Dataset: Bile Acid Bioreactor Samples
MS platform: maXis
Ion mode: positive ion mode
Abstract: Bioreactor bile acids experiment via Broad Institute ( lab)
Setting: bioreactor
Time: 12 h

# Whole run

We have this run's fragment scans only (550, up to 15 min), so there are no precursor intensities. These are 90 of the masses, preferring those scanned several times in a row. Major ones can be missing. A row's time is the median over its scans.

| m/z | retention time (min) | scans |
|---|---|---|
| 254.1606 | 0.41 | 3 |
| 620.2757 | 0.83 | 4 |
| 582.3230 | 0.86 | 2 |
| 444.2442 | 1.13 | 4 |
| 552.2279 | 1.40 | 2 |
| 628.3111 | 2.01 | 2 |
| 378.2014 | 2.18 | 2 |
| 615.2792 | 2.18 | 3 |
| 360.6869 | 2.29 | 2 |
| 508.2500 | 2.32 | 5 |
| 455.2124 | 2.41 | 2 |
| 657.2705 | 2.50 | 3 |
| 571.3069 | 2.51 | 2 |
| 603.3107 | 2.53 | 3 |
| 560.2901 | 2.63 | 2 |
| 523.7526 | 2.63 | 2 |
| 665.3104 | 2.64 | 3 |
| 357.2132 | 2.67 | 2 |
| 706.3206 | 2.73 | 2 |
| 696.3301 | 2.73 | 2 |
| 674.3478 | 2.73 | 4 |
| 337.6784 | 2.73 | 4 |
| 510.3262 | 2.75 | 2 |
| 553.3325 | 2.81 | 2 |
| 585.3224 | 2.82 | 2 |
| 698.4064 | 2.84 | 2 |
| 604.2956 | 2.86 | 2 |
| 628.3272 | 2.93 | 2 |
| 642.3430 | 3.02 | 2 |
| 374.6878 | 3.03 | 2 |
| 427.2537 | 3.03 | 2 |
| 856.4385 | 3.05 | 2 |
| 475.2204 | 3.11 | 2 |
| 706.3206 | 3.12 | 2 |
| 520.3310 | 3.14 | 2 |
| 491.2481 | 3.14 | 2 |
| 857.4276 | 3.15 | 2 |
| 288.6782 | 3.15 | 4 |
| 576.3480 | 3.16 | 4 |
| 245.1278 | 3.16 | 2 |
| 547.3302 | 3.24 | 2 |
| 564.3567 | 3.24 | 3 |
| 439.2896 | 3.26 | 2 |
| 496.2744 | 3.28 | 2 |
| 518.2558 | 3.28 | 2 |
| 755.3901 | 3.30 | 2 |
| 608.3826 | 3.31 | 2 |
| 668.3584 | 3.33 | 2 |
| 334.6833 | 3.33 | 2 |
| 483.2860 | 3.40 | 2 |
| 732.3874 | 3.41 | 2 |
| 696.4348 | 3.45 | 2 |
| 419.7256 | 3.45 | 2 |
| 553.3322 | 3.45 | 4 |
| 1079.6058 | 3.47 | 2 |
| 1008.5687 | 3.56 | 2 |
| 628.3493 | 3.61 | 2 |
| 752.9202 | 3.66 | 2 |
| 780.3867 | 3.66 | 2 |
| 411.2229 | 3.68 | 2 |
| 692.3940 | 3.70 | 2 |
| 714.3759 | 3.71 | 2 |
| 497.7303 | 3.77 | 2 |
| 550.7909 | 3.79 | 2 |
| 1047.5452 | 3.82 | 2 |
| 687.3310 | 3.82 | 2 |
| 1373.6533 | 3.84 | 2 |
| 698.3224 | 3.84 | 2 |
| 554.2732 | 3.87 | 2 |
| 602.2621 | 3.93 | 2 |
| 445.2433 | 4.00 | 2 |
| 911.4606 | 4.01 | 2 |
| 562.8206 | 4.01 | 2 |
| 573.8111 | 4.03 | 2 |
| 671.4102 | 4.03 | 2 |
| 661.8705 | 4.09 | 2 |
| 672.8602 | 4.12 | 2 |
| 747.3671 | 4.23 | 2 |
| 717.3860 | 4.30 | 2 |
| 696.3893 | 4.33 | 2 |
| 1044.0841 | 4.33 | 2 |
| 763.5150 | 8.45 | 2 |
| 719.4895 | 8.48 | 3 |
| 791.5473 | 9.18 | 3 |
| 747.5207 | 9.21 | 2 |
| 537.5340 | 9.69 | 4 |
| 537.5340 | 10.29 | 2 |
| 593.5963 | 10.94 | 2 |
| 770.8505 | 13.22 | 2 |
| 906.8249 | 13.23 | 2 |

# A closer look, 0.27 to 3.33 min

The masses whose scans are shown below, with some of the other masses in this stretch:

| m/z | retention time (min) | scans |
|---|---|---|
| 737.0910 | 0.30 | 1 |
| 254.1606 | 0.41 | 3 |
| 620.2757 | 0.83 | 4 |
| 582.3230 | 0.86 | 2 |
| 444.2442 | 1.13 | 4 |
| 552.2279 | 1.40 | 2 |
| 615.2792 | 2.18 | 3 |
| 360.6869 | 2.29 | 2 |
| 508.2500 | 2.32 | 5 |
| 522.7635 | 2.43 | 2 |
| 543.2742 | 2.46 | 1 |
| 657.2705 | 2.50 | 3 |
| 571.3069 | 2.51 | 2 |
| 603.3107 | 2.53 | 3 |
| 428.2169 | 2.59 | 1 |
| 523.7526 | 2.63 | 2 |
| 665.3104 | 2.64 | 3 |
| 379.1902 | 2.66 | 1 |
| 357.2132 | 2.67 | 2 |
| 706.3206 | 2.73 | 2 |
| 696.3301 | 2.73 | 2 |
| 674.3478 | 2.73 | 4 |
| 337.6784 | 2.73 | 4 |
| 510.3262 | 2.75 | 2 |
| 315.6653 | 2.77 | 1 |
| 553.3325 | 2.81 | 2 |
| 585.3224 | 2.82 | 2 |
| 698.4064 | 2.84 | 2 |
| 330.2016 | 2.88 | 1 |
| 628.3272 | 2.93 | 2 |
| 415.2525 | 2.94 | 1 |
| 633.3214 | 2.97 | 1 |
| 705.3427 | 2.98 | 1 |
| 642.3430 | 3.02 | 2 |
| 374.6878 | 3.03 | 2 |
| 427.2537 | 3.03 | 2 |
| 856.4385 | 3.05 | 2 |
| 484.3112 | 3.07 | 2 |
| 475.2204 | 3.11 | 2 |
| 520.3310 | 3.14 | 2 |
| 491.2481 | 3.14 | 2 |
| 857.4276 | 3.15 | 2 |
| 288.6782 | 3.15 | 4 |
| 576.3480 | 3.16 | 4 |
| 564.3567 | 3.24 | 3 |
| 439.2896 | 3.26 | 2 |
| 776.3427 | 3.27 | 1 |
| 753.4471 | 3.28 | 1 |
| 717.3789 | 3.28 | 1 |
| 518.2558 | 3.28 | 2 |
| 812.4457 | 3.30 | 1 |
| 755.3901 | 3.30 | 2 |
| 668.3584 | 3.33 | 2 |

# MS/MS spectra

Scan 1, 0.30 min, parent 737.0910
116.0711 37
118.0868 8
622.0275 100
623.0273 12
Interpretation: By mass alone: 118.0868 C5H12NO2+, 116.0711 C5H10NO2+.

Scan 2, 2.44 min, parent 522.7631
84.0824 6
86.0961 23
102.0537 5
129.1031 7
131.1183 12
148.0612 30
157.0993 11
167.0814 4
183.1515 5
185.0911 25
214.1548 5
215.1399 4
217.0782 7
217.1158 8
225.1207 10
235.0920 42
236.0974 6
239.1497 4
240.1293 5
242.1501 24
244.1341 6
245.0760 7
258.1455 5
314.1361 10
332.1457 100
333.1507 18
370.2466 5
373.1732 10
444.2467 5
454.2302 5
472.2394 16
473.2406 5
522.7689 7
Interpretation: By mass alone: 102.0537 C4H8NO2+, 86.0961 C5H12N+, 84.0824 C5H10N+. Often a marker: 86.0961 (leucine or isoleucine immonium); isomers are possible.

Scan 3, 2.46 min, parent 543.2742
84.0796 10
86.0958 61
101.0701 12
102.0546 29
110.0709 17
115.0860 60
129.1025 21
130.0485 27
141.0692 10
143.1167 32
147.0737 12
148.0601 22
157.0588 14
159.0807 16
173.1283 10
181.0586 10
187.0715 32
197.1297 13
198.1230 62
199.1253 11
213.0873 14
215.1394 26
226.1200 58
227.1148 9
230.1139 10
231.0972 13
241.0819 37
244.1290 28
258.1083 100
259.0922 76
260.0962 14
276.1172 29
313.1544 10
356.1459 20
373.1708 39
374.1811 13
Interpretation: Tentative composition C23H39N6O9+. Estimated probability 0.70.
Peak formulas, by exact mass: m/z 84.0796 C5H10N+; m/z 86.0958 C5H12N+; m/z 101.0701 C4H9N2O+; m/z 102.0546 C4H8NO2+; m/z 110.0709 C5H8N3+; m/z 115.0860 C5H11N2O+; m/z 129.1025 C6H13N2O+; m/z 141.0692 C11H9+; m/z 143.1167 C7H15N2O+; m/z 159.0807 C11H11O+; m/z 173.1283 C8H17N2O2+; m/z 197.1297 C10H17N2O2+; m/z 198.1230 C9H16N3O2+; m/z 215.1394 C10H19N2O3+; m/z 230.1139 C9H16N3O4+; m/z 244.1290 C10H18N3O4+; m/z 258.1083 C10H16N3O5+; m/z 374.1811 C17H28NO8+

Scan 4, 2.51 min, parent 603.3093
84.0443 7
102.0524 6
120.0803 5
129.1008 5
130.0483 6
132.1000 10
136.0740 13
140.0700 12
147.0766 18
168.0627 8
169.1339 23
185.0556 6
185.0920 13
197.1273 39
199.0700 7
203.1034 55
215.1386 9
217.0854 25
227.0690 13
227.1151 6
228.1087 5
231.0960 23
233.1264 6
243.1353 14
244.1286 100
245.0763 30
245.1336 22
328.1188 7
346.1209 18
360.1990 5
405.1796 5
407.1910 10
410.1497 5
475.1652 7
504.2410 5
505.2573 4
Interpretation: [M+H]+ of C29H42N6O8; probably CC(C)C(N)C(=O)N1CCCC1C(=O)NC(Cc1ccc(O)cc1)C(=O)N1CCCC1C(=O)NC(CCC(N)=O)C(=O)O or a near isomer. Estimated probability 0.72.
Peak formulas, by exact mass: m/z 84.0443 C4H6NO+; m/z 120.0803 C8H10N+; m/z 140.0700 C7H10NO2+; m/z 147.0766 C5H11N2O3+; m/z 169.1339 C9H17N2O+; m/z 185.0920 C8H13N2O3+; m/z 197.1273 C10H17N2O2+; m/z 199.0700 C8H11N2O4+; m/z 215.1386 C10H19N2O3+; m/z 244.1286 C10H18N3O4+; m/z 346.1209 C13H20N3O8+; m/z 405.1796 C19H25N4O6+; m/z 504.2410 C24H34N5O7+ (C5H9NO lost)

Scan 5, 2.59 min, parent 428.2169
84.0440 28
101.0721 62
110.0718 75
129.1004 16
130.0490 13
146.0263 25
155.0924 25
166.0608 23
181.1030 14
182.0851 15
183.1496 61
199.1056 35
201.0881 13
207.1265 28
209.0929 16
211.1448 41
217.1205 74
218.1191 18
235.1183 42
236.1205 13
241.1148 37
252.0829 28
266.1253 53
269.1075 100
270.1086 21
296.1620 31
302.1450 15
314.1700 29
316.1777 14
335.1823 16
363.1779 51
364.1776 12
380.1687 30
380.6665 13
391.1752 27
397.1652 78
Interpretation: By mass alone: 101.0721 C4H9N2O+.

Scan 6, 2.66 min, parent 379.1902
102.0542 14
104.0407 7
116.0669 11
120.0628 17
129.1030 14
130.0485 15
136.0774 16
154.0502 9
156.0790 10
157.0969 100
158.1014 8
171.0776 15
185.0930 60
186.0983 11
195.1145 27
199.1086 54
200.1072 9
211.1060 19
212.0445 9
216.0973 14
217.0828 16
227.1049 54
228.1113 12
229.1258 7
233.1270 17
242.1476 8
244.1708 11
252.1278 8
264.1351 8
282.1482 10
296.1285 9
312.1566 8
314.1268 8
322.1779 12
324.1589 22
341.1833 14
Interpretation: By mass alone: 102.0542 C4H8NO2+. Tentative formulas, best first: C16H31N2O6S+ 0.13.

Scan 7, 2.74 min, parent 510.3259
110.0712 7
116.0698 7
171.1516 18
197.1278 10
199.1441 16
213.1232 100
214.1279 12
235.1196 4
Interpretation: [M+H]+ of C25H43N5O6; probably CC(C)C(N)C(=O)NC(C(=O)NC(C(=O)N1CCCC1C(=O)N1CCCC1C(=O)O)C(C)C)C(C)C or a near isomer. Estimated probability 0.74. Class: Polypeptides.
Peak formulas, by exact mass: m/z 110.0712 C5H8N3+; m/z 116.0698 C5H10NO2+; m/z 197.1278 C10H17N2O2+; m/z 199.1441 C10H19N2O2+; m/z 213.1232 C10H17N2O3+

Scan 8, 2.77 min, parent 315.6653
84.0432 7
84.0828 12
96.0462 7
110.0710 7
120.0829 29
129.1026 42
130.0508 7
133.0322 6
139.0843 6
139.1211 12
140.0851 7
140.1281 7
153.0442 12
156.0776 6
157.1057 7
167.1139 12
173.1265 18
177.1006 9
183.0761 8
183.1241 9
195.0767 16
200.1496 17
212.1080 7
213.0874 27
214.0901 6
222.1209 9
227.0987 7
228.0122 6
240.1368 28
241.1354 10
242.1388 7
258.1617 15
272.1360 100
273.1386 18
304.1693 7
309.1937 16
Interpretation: By mass alone: 96.0462 C5H6NO+.

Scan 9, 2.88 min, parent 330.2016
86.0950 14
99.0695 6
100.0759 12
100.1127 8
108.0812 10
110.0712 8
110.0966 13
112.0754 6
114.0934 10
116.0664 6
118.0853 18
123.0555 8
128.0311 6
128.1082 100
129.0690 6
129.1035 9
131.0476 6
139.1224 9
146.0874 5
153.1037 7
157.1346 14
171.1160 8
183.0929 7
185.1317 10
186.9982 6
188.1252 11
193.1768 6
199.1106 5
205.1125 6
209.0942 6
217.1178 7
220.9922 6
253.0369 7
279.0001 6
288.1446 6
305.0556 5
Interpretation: Ion C15H28N3O5+, likely [M+H]+ of C15H27N3O5; structure open. This scan alone may not settle the call. Estimated probability 0.70.
Peak formulas, by exact mass: m/z 86.0950 C5H12N+; m/z 100.0759 C5H10NO+; m/z 100.1127 C6H14N+; m/z 108.0812 C7H10N+; m/z 110.0712 C5H8N3+; m/z 110.0966 C7H12N+; m/z 112.0754 C6H10NO+; m/z 118.0853 C5H12NO2+; m/z 123.0555 C6H7N2O+; m/z 128.1082 C7H14NO+; m/z 129.0690 C10H9+; m/z 129.1035 C6H13N2O+; m/z 139.1224 C8H15N2+; m/z 153.1037 C8H13N2O+; m/z 157.1346 C8H17N2O+; m/z 171.1160 C13H15+; m/z 183.0929 C12H11N2+; m/z 185.1317 C14H17+; m/z 199.1106 C14H15O+; m/z 217.1178 C9H17N2O4+

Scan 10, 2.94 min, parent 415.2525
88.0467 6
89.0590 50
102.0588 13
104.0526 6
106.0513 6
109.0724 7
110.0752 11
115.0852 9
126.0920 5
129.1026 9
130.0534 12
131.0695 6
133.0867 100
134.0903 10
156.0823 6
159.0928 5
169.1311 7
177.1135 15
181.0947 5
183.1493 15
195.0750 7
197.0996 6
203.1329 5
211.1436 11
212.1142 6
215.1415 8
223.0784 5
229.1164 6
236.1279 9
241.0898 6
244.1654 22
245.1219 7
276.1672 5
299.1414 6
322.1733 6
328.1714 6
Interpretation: Likely Nonaethylene glycol, OCCOCCOCCOCCOCCOCCOCCOCCOCCO (C18H38O10, [M+H]+). Estimated probability 0.82.
Peak formulas, by exact mass: m/z 89.0590 C4H9O2+; m/z 131.0695 C6H11O3+; m/z 133.0867 C6H13O3+; m/z 177.1135 C8H17O4+; m/z 197.0996 C7H17O6+; m/z 215.1415 C15H19O+; m/z 241.0898 C8H17O8+
Candidates for C18H38O10 [M+H]+, with the chance of each: 0.82 Nonaethylene glycol, OCCOCCOCCOCCOCCOCCOCCOCCOCCO; 0.03 OCCOCCOCCOCC(COCCO)COCCOCCOCCO; 0.15 something else

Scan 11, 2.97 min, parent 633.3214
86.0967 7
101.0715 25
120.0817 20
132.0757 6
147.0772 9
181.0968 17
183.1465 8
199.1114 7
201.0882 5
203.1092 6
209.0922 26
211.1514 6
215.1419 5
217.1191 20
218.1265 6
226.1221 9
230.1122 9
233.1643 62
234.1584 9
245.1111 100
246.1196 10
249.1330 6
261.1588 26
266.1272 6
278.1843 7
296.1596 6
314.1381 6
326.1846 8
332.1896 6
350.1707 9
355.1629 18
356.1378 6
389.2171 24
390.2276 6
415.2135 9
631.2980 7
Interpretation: Ion C30H45N6O9+, likely [M+H]+ of C30H44N6O9; structure open. This scan alone may not settle the call. Estimated probability 0.91.
Peak formulas, by exact mass: m/z 86.0967 C5H12N+; m/z 101.0715 C4H9N2O+; m/z 120.0817 C8H10N+; m/z 132.0757 C4H10N3O2+; m/z 147.0772 C5H11N2O3+; m/z 181.0968 C9H13N2O2+; m/z 199.1114 C14H15O+; m/z 209.0922 C10H13N2O3+; m/z 215.1419 C15H19O+; m/z 226.1221 C15H16NO+; m/z 230.1122 C9H16N3O4+; m/z 233.1643 C14H21N2O+; m/z 246.1196 C8H16N5O4+; m/z 261.1588 C15H21N2O2+

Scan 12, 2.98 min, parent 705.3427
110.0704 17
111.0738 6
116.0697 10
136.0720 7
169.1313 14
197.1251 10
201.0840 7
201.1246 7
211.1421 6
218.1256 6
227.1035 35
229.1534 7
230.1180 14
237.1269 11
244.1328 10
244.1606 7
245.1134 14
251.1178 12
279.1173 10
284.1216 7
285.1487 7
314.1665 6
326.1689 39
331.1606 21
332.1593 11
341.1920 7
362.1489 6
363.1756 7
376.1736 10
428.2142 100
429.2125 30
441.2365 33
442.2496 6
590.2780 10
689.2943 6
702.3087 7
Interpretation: By mass alone: 116.0697 C5H10NO2+.

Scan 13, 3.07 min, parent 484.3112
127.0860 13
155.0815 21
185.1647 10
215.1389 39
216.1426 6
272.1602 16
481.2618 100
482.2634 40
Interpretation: Ion C23H42N5O6+, likely [M+H]+ of C23H41N5O6; structure open. Much of the strong signal is not assigned to this ion.

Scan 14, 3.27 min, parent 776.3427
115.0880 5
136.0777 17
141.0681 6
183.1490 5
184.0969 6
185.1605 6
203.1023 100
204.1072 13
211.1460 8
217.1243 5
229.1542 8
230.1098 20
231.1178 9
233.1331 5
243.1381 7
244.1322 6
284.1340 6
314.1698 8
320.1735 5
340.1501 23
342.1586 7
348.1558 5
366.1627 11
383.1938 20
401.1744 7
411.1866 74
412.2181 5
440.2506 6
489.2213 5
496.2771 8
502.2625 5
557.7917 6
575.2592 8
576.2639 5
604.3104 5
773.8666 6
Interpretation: Ion C35H50N7O13+, likely [M+H]+ of C35H49N7O13; structure open. This scan alone may not settle the call. Estimated probability 0.84.
Peak formulas, by exact mass: m/z 115.0880 C5H11N2O+; m/z 141.0681 C11H9+; m/z 183.1490 C10H19N2O+; m/z 184.0969 C9H14NO3+; m/z 217.1243 C14H17O2+; m/z 229.1542 C11H21N2O3+

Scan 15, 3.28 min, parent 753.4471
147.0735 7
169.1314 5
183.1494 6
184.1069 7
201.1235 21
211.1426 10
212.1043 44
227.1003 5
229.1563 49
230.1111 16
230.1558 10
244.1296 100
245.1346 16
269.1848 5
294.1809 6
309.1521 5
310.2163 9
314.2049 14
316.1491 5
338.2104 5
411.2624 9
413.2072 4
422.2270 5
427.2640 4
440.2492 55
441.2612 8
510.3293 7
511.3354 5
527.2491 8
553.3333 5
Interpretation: Ion C35H61N8O10+, likely [M+H]+ of C35H60N8O10; structure open. Estimated probability 0.80.
Peak formulas, by exact mass: m/z 183.1494 C10H19N2O+; m/z 184.1069 C8H14N3O2+; m/z 201.1235 C9H17N2O3+; m/z 230.1558 C15H20NO+; m/z 294.1809 C15H24N3O3+; m/z 527.2491 C22H35N6O9+

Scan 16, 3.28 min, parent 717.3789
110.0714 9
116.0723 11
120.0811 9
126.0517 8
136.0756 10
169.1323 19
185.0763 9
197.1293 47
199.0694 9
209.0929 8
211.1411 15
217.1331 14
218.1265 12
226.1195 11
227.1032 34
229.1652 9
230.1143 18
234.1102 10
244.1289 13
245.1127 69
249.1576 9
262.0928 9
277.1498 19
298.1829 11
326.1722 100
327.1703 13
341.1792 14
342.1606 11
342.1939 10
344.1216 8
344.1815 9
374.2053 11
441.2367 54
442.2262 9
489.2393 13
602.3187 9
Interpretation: By mass alone: 116.0723 C5H10NO2+.

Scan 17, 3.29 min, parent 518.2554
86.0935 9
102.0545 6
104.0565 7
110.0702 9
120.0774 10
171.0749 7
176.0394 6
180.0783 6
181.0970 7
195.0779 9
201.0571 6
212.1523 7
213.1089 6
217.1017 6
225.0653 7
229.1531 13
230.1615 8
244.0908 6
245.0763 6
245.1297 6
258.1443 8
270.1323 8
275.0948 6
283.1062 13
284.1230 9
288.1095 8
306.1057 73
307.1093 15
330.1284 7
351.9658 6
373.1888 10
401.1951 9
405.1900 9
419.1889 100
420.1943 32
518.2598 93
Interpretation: Ion C23H37N5NaO7+, likely [M+Na]+ of C23H37N5O7; structure open. This scan alone may not settle the call. Estimated probability 0.89.
Peak formulas, by exact mass: m/z 102.0545 C4H8NO2+; m/z 217.1017 C17H13+; m/z 518.2598 precursor

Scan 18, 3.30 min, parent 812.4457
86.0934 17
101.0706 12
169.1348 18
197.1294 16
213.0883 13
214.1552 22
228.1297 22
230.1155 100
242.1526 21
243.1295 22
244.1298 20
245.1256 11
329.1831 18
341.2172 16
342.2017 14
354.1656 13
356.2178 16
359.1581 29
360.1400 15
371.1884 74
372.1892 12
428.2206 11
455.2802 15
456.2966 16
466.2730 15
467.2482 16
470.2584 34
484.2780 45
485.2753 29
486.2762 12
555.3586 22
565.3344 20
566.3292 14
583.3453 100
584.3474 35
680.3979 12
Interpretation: Ion C36H62N9O12+, likely [M+H]+ of C36H61N9O12; structure open. Estimated probability 0.71.
Peak formulas, by exact mass: m/z 101.0706 C4H9N2O+; m/z 169.1348 C9H17N2O+; m/z 197.1294 C10H17N2O2+; m/z 214.1552 C10H20N3O2+

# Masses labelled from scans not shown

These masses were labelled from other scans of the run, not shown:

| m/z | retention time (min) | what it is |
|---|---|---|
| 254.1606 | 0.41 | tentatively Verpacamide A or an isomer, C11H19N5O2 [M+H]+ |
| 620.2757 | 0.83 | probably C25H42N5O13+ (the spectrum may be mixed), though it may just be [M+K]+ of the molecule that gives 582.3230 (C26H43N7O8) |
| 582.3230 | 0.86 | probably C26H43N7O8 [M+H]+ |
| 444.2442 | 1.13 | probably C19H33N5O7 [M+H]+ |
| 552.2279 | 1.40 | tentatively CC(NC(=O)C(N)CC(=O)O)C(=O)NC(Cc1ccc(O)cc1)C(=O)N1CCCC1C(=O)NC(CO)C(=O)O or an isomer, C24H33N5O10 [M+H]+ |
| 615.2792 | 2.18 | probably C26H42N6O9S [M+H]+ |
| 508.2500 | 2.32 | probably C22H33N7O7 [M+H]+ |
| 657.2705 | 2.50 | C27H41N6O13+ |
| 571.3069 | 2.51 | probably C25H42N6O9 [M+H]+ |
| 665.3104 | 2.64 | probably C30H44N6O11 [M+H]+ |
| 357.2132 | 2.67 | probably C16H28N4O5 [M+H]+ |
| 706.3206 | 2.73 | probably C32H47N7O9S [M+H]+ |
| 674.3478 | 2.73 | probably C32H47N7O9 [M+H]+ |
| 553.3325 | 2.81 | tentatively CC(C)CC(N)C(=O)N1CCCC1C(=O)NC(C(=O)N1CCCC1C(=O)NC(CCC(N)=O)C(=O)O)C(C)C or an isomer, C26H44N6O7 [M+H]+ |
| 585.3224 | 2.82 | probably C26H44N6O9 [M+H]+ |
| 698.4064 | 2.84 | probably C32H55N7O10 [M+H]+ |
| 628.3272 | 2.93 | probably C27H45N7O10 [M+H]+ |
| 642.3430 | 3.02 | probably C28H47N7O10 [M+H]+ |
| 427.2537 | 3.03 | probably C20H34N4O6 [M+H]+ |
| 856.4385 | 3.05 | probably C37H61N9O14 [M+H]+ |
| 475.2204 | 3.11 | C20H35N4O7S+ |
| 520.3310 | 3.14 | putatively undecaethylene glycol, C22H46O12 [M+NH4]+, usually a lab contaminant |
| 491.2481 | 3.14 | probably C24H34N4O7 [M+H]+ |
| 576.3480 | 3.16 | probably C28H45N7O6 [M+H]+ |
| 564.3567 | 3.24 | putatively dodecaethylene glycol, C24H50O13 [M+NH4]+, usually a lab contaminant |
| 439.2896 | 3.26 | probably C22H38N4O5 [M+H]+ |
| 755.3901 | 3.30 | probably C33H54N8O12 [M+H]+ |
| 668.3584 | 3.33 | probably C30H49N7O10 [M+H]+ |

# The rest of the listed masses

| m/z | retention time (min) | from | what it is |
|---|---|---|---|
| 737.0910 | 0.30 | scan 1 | unknown |
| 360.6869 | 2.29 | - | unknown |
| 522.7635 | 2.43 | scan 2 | unknown |
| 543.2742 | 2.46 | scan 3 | tentatively C23H39N6O9+ |
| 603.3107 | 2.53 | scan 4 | likely CC(C)C(N)C(=O)N1CCCC1C(=O)NC(Cc1ccc(O)cc1)C(=O)N1CCCC1C(=O)NC(CCC(N)=O)C(=O)O or an isomer, C29H42N6O8 [M+H]+ |
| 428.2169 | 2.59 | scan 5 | unknown |
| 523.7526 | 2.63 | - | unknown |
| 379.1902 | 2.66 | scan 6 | unknown |
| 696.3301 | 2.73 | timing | probably [M+Na]+ of the molecule that gives 674.3478 (C32H47N7O9) |
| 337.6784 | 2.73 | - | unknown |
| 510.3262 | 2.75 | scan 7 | likely CC(C)C(N)C(=O)NC(C(=O)NC(C(=O)N1CCCC1C(=O)N1CCCC1C(=O)O)C(C)C)C(C)C or an isomer, C25H43N5O6 [M+H]+ |
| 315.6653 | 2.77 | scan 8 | unknown |
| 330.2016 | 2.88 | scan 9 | probably C15H27N3O5 [M+H]+ |
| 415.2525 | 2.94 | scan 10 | likely Nonaethylene glycol, C18H38O10 [M+H]+, usually a lab contaminant |
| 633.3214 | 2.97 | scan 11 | probably C30H44N6O9 [M+H]+ |
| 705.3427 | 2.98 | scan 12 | unknown |
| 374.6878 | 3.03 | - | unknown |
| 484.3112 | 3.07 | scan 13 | probably C23H41N5O6 [M+H]+ (the spectrum may be mixed) |
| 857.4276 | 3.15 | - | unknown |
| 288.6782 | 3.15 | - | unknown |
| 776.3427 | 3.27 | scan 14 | probably C35H49N7O13 [M+H]+ |
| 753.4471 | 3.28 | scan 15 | probably C35H60N8O10 [M+H]+ |
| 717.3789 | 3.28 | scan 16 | unknown |
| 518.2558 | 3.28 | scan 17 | probably C23H37N5O7 [M+Na]+ |
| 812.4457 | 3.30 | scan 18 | probably C36H61N9O12 [M+H]+ |

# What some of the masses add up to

- At 2.73 min, 2 masses probably come from one molecule, C32H47N7O9: 674.3478 [M+H]+ and 696.3301 [M+Na]+.